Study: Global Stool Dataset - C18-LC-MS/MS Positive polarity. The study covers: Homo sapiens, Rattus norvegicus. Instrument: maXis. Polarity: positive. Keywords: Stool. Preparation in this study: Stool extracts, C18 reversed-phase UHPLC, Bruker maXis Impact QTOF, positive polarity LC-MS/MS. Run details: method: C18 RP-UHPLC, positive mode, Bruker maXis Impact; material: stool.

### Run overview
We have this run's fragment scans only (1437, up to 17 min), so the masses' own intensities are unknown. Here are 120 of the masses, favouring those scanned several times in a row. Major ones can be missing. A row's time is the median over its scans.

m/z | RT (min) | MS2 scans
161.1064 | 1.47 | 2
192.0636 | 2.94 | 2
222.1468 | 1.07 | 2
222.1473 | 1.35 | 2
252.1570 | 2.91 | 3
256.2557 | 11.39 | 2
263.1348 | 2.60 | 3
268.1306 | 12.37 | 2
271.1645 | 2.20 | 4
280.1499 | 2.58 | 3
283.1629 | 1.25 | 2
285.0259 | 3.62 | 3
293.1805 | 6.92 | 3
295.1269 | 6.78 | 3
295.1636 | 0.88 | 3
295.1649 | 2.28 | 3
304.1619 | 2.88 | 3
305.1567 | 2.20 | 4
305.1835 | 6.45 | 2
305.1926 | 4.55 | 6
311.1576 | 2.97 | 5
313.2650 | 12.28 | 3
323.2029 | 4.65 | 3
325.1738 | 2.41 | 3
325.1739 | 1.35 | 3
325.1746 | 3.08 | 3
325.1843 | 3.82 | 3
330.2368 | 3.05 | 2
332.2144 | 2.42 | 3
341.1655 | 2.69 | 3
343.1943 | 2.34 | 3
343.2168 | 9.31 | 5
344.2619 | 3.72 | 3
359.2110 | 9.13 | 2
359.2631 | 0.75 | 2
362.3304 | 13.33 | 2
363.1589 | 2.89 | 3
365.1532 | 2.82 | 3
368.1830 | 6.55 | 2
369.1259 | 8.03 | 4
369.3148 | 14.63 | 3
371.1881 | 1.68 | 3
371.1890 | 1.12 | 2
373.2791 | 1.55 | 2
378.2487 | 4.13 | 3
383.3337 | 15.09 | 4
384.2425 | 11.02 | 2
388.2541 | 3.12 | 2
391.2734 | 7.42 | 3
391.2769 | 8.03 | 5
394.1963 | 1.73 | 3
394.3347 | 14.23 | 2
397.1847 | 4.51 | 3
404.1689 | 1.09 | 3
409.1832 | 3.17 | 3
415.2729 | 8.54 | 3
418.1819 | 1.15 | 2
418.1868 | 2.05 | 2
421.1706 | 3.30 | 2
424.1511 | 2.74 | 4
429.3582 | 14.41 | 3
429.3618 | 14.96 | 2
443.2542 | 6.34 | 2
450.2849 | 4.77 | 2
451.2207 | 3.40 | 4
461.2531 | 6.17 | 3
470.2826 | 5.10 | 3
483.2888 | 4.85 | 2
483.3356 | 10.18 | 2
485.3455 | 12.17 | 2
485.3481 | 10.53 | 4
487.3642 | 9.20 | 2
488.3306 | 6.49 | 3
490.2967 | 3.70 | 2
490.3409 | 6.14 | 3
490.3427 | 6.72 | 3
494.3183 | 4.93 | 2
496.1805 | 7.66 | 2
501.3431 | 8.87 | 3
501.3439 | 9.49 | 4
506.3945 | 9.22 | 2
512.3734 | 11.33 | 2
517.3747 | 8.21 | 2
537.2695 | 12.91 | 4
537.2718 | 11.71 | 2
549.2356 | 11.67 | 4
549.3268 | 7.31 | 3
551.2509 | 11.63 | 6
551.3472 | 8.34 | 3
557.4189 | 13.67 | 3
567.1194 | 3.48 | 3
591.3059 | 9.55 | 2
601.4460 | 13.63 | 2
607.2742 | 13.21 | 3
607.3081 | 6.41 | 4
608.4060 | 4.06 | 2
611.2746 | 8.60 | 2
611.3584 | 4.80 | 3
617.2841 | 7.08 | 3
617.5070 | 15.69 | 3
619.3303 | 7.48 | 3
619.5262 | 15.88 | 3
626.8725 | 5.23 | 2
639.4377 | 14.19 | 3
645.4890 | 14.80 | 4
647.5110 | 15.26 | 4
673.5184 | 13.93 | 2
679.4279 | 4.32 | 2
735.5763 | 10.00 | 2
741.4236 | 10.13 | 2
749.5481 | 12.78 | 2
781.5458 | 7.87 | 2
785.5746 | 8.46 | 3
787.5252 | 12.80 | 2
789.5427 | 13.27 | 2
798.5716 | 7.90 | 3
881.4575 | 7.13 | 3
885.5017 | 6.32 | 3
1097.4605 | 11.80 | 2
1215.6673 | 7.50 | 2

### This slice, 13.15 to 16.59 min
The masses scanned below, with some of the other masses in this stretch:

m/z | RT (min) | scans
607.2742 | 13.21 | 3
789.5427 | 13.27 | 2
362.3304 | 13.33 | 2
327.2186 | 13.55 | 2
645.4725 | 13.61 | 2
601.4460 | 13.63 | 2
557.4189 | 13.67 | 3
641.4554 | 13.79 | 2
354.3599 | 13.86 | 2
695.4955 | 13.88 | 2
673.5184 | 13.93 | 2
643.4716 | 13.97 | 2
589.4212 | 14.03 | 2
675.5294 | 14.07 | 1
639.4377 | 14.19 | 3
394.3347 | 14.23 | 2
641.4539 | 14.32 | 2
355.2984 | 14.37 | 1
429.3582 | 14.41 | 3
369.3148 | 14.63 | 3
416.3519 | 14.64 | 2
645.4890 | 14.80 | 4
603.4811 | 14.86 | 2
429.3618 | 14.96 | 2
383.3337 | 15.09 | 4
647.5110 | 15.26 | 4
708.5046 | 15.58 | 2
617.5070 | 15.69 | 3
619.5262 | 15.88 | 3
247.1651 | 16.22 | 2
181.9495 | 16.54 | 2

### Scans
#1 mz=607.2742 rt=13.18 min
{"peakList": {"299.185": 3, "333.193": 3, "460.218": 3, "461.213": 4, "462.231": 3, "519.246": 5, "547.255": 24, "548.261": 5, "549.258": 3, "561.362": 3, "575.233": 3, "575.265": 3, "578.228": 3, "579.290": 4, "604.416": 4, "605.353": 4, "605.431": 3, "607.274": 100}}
Mass differences fit C2H4O2 to 547.255, C6H10O4 to 461.213.

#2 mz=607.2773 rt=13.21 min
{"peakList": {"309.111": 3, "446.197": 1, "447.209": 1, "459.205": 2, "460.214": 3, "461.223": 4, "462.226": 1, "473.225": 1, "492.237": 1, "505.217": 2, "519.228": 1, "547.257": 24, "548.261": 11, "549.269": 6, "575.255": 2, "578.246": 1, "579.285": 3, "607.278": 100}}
Mass differences fit CO to 579.285, C2H4O2 to 547.257.

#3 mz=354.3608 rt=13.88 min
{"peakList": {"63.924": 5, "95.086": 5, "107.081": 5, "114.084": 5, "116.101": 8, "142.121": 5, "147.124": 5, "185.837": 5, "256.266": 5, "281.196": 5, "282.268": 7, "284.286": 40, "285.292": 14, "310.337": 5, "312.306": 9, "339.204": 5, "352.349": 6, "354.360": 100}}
Low-mass fragments fit 147.124 C5H15N4O+, 95.086 C7H11+.

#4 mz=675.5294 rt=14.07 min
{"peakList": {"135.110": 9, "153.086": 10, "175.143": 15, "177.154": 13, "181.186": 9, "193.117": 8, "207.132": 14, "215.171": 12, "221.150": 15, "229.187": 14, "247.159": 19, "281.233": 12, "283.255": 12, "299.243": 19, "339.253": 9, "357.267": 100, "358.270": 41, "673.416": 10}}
Unknown.

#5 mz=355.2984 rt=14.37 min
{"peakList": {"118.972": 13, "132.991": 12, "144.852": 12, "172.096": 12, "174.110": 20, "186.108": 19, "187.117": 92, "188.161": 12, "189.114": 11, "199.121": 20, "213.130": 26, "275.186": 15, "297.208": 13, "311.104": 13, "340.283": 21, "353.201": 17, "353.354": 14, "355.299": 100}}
Unknown.

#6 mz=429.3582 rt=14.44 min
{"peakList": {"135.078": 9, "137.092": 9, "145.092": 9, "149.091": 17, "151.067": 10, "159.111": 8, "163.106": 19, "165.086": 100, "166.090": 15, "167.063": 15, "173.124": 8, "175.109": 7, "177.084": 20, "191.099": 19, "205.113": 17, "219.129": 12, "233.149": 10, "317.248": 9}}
Unassigned.

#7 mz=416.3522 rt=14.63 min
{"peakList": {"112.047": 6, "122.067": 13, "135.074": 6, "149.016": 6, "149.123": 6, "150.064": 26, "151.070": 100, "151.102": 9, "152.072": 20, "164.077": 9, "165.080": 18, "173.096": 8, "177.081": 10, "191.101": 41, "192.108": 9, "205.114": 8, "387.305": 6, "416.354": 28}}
Tentative composition C27H46NO2+. Some main peaks are unassigned, so the spectrum may be mixed.

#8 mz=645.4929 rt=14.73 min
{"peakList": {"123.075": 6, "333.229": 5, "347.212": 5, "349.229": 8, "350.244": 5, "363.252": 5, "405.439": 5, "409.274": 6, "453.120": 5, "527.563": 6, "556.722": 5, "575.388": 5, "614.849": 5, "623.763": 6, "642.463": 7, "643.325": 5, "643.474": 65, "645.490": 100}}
Ranked ion formulas (unconfirmed): C37H65N4O5+, score 0.12.

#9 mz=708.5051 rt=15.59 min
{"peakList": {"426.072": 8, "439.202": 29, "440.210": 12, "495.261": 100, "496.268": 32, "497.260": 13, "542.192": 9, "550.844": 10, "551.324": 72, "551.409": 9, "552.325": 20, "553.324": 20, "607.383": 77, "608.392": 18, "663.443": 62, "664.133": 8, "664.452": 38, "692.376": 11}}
Mass differences fit C2H7N to 663.443. Ranked ion formulas (unconfirmed): C40H70NO9+, score 0.20.

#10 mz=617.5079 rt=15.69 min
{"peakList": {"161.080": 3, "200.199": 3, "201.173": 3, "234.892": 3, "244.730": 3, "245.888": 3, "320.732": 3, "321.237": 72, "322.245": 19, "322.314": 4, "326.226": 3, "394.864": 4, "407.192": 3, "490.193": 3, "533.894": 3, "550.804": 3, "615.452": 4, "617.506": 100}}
Ion C37H70NaO5+, likely [M+Na]+ of C37H70O5; structure open. This scan alone may not settle the call. Estimated probability 0.90.

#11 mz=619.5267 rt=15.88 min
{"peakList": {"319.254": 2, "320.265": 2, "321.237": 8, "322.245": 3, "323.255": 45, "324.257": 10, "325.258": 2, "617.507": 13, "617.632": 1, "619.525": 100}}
Tentative composition C37H72NaO5+. Estimated probability 0.57.

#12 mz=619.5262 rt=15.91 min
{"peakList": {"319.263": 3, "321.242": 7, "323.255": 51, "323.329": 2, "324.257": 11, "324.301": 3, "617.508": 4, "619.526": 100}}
Fragments: 323.329 C22H43O+, 319.263 C21H35O2+. Tentative composition C37H72NaO5+. Estimated probability 0.57.

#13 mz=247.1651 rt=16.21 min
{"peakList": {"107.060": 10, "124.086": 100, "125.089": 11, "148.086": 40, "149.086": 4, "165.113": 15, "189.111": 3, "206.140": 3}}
Peaks explained: 165.113 C8H13N4+, 148.086 C8H10N3+, 124.086 C6H10N3+, 107.060 C6H7N2+. Tentative composition C12H19N6+. Estimated probability 0.74.

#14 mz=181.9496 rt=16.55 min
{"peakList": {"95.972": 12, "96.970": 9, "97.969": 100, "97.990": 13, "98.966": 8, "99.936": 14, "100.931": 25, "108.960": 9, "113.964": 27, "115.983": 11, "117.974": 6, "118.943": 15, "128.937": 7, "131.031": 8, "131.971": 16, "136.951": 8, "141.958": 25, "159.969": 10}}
Reads as inorganic or metal-containing ion. Estimated probability 0.80.

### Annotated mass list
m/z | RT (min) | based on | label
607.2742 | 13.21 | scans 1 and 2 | no label
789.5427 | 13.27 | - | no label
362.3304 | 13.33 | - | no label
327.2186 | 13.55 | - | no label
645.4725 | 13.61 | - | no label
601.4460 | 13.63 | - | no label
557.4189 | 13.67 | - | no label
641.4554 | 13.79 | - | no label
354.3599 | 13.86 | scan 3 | no label
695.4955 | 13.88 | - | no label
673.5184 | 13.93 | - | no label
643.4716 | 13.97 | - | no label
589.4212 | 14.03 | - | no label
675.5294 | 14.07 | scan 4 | no label
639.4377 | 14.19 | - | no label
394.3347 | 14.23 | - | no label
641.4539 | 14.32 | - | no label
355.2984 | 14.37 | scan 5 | no label
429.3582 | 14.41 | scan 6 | no label
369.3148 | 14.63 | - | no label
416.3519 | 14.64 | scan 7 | tentatively C27H46NO2+ (the spectrum may be mixed)
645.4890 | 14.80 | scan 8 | no label
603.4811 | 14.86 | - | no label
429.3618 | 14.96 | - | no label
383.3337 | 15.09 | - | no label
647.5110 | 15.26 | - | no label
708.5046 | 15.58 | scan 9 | no label
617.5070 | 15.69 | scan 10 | probably C37H70O5 [M+Na]+
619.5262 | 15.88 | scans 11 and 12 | tentatively C37H72NaO5+
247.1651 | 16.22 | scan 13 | tentatively C12H19N6+
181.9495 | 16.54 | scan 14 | probably an inorganic or metal-containing ion